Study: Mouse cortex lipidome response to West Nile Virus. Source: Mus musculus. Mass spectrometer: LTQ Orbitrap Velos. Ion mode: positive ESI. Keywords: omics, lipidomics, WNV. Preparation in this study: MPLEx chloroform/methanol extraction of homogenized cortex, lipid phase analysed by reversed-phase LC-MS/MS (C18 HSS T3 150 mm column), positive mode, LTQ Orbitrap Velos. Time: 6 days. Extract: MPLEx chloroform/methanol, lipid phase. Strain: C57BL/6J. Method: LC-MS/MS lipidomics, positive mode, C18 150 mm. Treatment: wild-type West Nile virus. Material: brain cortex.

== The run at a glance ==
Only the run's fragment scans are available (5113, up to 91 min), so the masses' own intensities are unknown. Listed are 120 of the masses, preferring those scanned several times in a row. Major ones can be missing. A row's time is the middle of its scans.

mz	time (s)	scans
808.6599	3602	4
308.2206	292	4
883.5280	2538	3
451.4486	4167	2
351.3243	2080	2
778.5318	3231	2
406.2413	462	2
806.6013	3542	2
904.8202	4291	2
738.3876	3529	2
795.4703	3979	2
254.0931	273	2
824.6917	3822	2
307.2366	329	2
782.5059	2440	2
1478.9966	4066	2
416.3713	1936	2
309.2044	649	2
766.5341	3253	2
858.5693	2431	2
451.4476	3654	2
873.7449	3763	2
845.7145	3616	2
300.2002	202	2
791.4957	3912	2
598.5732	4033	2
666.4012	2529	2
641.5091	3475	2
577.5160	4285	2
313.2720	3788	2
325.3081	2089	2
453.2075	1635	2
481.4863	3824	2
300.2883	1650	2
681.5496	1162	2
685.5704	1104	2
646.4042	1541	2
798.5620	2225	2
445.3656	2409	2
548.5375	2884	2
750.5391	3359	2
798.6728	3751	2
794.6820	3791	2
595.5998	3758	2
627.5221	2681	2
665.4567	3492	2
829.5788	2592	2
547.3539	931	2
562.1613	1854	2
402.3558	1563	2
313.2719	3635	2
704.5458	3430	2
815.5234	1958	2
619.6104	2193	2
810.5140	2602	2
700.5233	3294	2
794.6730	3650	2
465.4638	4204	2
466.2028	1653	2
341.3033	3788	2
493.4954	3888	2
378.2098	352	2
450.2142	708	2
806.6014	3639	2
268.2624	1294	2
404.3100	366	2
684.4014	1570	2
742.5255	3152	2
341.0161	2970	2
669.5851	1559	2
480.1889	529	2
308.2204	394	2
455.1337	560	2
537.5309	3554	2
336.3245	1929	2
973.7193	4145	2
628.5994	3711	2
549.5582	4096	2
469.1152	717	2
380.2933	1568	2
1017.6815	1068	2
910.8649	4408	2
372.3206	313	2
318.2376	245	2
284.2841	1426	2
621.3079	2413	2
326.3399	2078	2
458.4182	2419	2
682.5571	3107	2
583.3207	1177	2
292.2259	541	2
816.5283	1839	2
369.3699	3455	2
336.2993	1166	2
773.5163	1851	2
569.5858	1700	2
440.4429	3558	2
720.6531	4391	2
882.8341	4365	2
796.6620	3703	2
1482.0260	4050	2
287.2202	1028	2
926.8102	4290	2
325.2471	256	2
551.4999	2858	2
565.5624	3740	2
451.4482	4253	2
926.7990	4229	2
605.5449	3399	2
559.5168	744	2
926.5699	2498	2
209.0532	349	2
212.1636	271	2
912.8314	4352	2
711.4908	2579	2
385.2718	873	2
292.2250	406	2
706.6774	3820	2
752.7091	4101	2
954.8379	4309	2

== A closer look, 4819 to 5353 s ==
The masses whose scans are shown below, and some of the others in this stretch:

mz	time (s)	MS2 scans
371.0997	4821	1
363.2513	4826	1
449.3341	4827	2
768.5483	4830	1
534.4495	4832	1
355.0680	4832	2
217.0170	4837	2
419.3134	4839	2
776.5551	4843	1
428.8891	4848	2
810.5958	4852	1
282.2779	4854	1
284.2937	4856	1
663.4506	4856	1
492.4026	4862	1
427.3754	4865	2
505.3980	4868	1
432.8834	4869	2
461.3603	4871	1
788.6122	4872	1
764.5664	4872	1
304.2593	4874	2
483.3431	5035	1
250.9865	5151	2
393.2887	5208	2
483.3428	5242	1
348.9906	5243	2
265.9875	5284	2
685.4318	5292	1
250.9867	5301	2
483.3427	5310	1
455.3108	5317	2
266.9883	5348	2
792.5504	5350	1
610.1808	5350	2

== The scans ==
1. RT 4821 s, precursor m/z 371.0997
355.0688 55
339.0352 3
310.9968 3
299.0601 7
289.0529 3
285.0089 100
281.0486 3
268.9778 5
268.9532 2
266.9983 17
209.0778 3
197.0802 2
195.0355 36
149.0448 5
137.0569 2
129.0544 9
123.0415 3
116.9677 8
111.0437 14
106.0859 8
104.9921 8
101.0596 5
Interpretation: Likely siloxane background ion.

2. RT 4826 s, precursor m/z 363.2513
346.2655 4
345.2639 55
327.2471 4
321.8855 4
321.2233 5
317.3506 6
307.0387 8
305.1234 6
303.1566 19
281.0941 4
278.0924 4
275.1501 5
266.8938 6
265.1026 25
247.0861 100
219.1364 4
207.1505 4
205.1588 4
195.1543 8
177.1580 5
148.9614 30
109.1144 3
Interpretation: Ion formula probably C22H35O4+. A better scan would help confirm this. Some main peaks are unassigned, so the spectrum may be mixed.

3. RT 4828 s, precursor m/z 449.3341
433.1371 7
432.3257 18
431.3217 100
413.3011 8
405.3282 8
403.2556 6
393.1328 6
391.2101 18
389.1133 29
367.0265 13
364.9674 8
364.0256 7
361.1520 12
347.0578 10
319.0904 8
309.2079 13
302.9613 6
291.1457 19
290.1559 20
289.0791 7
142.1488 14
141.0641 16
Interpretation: Ion formula probably C26H45N2O4+.

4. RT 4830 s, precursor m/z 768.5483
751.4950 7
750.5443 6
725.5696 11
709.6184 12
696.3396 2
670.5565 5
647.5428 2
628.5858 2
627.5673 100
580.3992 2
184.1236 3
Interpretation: Ion formula probably C43H79NO8P+. Class: Glycerophospholipids. A better scan would help confirm this.
Assigned peaks: 750.5443 = C43H77NO7P+ (H2O lost) | 627.5673 = C42H75O3+ (CH4NO5P lost)

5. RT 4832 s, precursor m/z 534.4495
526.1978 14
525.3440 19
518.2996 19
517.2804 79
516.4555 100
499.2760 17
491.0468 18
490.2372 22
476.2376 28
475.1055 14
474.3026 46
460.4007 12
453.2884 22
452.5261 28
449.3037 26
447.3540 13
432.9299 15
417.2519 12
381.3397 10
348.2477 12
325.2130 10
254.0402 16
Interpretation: Ion formula probably C33H60NO4+. A better scan would help confirm this. Some main peaks are unassigned, so the spectrum may be mixed.

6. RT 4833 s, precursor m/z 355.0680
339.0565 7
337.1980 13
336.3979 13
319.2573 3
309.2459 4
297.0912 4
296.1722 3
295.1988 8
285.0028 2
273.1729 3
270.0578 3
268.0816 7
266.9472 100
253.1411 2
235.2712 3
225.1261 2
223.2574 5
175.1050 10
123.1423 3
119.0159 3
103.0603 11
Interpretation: Likely siloxane background ion. A better scan would help confirm this.

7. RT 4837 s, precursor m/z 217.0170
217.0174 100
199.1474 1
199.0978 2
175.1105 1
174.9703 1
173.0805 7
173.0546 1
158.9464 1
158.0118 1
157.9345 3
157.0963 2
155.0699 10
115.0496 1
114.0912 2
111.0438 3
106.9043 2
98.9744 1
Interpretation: By mass alone: 111.0438 C6H7O2+.

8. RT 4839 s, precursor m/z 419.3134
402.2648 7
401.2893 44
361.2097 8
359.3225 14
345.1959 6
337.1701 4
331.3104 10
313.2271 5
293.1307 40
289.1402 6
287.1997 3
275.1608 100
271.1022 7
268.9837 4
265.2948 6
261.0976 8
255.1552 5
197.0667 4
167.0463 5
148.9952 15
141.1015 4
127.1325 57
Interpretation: Ion formula probably C26H43O4+. A better scan would help confirm this. Some main peaks are unassigned, so the spectrum may be mixed.

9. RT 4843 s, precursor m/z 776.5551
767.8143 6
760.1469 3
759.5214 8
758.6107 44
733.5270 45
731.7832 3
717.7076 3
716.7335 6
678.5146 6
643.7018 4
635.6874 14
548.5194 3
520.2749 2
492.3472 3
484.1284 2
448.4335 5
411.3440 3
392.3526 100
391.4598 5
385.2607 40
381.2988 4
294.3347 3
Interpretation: Ion formula probably C45H79NO7P+. A better scan would help confirm this.
Assigned peaks: 392.3526 = C25H46NO2+ | 385.2607 = C24H35NO3+•

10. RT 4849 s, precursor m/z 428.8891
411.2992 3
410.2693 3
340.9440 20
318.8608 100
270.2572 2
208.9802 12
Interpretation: Composition C9H16Cl6O4P+; not identified further. A better scan would help confirm this.

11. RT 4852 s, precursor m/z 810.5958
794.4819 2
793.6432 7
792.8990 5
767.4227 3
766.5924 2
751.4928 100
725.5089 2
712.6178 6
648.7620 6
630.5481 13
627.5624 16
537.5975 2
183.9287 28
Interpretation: Ion formula probably C46H85NO8P+. Some main peaks are unassigned, so the spectrum may be mixed.

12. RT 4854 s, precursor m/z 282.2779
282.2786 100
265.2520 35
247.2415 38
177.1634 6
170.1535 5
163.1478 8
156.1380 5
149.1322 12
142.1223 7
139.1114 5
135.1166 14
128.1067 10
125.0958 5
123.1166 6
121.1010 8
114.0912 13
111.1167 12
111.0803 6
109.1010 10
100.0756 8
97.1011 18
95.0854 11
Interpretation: A weak lead: FA 18:1 amide, C18H35NO, [M+H]+.
Assigned peaks: 282.2786 = C18H36NO+ (precursor) | 265.2520 = C18H33O+ (NH3 lost) | 247.2415 = C18H31+ (H2O + NH3 lost) | 170.1535 = C10H20NO+ (C8H16 lost) | 156.1380 = C9H18NO+ (C9H18 lost) | 149.1322 = C11H17+ | 142.1223 = C8H16NO+ (C10H20 lost) | 139.1114 = C9H15O+ (C9H21N lost) | 135.1166 = C10H15+ | 128.1067 = C7H14NO+ (C11H22 lost) | 125.0958 = C8H13O+ (C10H23N lost) | 123.1166 = C9H15+ (C9H21NO lost) | 121.1010 = C9H13+ | 114.0912 = C6H12NO+ (C12H24 lost) | 111.1167 = C8H15+ (C10H21NO lost) | 111.0803 = C7H11O+ (C11H25N lost) | 109.1010 = C8H13+ (C10H23NO lost) | 100.0756 = C5H10NO+ (C13H26 lost) | 97.1011 = C7H13+ (C11H23NO lost) | 95.0854 = C7H11+ (C11H25NO lost)

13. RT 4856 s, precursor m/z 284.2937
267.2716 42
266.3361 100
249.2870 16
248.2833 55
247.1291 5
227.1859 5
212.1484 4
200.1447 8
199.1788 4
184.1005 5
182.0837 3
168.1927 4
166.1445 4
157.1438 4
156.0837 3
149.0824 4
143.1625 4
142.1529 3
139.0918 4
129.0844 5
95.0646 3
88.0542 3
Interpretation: Ion formula probably C18H38NO+.

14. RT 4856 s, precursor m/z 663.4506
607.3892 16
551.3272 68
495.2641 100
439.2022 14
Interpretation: Likely Tris(2,4-di-tert-butylphenyl)phosphate, CC(C)(C)c1ccc(OP(=O)(Oc2ccc(C(C)(C)C)cc2C(C)(C)C)Oc2ccc(C(C)(C)C)cc2C(C)(C)C)c(C(C)(C)C)c1 (C42H63O4P, [M+H]+). Class: Organic phosphoric acids and derivatives.
Structure candidates for C42H63O4P [M+H]+, most likely first: Tris(2,4-di-tert-butylphenyl)phosphate, CC(C)(C)c1ccc(OP(=O)(Oc2ccc(C(C)(C)C)cc2C(C)(C)C)Oc2ccc(C(C)(C)C)cc2C(C)(C)C)c(C(C)(C)C)c1: 0.80 | tris(3,5-ditert-butylphenyl) phosphate, CC(C)(C)c1cc(OP(=O)(Oc2cc(C(C)(C)C)cc(C(C)(C)C)c2)Oc2cc(C(C)(C)C)cc(C(C)(C)C)c2)cc(C(C)(C)C)c1: 0.04 | none of these: 0.16
Assigned peaks: 607.3892 = C38H56O4P+ (C4H8 lost) | 551.3272 = C34H48O4P+ (C8H16 lost) | 495.2641 = C30H40O4P+ (C12H24 lost) | 439.2022 = C26H32O4P+

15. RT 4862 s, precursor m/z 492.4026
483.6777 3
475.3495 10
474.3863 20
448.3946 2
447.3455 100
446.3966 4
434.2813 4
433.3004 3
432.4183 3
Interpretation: Ion formula probably C30H54NO4+.
Assigned peaks: 447.3455 = C28H47O4+ (C2H7N lost) | 446.3966 = C29H52NO2+ (CH2O2 lost)

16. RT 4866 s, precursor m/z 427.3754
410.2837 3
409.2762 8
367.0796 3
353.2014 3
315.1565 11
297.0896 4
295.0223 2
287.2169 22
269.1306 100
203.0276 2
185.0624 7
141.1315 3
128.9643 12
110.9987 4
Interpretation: Composition C26H51O4+; not identified further. A better scan would help confirm this. Some main peaks are unassigned, so the spectrum may be mixed.

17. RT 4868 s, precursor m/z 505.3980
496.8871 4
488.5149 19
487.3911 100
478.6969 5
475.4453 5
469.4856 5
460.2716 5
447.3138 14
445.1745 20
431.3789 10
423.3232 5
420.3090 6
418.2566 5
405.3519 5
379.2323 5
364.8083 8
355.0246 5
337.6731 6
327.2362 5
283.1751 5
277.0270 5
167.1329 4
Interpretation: Ion formula probably C30H53N2O4+. A better scan would help confirm this.

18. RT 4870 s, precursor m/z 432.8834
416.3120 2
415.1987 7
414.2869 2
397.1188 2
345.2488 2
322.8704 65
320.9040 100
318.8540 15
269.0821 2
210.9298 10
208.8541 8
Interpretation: Likely inorganic or metal-containing ion. A better scan would help confirm this.

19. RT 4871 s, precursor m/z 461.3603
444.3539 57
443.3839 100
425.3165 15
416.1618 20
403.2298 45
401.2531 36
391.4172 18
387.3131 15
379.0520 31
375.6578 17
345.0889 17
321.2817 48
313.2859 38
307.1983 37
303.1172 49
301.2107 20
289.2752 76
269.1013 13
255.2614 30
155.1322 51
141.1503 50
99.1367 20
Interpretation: Ion formula probably C29H49O4+. A better scan would help confirm this. Some main peaks are unassigned, so the spectrum may be mixed.

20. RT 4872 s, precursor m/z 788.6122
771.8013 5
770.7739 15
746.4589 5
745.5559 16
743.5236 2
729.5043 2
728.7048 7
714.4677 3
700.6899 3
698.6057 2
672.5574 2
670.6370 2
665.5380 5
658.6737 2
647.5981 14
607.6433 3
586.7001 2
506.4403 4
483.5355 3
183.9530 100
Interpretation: Ion formula probably C44H87NO8P+.

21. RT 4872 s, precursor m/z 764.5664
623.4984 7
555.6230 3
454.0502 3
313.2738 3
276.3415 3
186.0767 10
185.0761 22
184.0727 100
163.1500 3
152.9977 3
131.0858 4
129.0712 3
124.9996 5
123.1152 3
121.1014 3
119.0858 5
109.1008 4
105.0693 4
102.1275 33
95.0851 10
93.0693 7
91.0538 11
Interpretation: By mass alone: 102.1275 C6H16N+, 95.0851 C7H11+, 93.0693 C7H9+, 91.0538 C7H7+.

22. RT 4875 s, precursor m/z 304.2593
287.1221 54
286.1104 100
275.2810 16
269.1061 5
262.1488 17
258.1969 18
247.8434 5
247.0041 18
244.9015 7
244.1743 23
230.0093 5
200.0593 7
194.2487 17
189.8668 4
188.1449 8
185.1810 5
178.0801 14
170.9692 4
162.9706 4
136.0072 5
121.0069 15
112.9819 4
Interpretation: Composition C18H35NNaO+; not identified further. Another ion of the same compound would help confirm this. Some main peaks are unassigned, so the spectrum may be mixed.

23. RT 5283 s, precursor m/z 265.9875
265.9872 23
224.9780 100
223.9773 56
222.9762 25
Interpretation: Likely inorganic or metal-containing ion.

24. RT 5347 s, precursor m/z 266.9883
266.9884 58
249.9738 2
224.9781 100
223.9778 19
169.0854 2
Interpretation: Likely inorganic or metal-containing ion.

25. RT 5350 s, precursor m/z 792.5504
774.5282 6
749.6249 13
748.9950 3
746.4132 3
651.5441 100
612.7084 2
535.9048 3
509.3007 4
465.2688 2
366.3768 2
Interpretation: Ion formula probably C45H79NO8P+. A better scan would help confirm this.
Assigned peaks: 651.5441 = C40H76O4P+ (C5H3NO4 lost) | 509.3007 = C28H46O6P+

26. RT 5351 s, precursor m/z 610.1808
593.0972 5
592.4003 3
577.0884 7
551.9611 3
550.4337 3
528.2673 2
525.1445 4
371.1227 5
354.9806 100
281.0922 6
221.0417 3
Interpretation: Likely siloxane background ion. A better scan would help confirm this.

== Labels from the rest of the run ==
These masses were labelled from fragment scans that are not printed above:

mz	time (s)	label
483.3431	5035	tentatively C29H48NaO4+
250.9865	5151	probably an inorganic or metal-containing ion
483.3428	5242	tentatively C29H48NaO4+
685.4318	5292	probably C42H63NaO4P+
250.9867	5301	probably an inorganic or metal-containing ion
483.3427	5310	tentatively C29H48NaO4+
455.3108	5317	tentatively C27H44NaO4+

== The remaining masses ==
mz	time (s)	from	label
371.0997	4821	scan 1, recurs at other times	probably a siloxane background ion (perhaps background, or a peak's tail)
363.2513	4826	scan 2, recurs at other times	tentatively C22H35O4+ (the spectrum may be mixed) (perhaps background, or a peak's tail)
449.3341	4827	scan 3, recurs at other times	tentatively C26H45N2O4+ (perhaps background, or a peak's tail)
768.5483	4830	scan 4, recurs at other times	tentatively C43H79NO8P+ (perhaps background, or a peak's tail)
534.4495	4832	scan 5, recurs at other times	tentatively C33H60NO4+ (the spectrum may be mixed) (perhaps background, or a peak's tail)
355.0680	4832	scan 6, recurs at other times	probably a siloxane background ion (perhaps background, or a peak's tail)
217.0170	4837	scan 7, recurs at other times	no label (perhaps background, or a peak's tail)
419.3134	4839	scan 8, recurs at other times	tentatively C26H43O4+ (the spectrum may be mixed) (perhaps background, or a peak's tail)
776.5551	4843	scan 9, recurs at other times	tentatively C45H79NO7P+ (perhaps background, or a peak's tail)
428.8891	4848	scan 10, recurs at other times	probably C9H16Cl6O4P+ (perhaps background, or a peak's tail)
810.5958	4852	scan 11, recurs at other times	tentatively C46H85NO8P+ (the spectrum may be mixed) (perhaps background, or a peak's tail)
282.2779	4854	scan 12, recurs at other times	tentatively FA 18:1 amide, C18H35NO [M+H]+, usually a lab contaminant (perhaps background, or a peak's tail)
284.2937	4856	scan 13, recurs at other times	tentatively C18H38NO+ (perhaps background, or a peak's tail)
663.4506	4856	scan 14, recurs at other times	likely Tris(2,4-di-tert-butylphenyl)phosphate, C42H63O4P [M+H]+, usually a lab contaminant (perhaps background, or a peak's tail)
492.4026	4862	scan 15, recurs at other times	tentatively C30H54NO4+ (perhaps background, or a peak's tail)
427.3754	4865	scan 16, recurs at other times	probably C26H51O4+ (the spectrum may be mixed) (perhaps background, or a peak's tail)
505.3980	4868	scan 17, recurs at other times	tentatively C30H53N2O4+ (perhaps background, or a peak's tail)
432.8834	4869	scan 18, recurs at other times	probably an inorganic or metal-containing ion (perhaps background, or a peak's tail)
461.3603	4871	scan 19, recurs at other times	tentatively C29H49O4+ (the spectrum may be mixed) (perhaps background, or a peak's tail)
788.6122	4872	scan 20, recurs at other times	tentatively C44H87NO8P+ (perhaps background, or a peak's tail)
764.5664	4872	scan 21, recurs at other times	no label (perhaps background, or a peak's tail)
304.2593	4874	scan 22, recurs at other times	probably C18H35NNaO+ (the spectrum may be mixed) (perhaps background, or a peak's tail)
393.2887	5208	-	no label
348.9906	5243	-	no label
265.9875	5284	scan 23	probably an inorganic or metal-containing ion
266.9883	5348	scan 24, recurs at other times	probably an inorganic or metal-containing ion (perhaps background, or a peak's tail)
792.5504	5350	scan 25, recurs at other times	tentatively C45H79NO8P+ (perhaps background, or a peak's tail)
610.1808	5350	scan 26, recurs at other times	probably a siloxane background ion (perhaps background, or a peak's tail)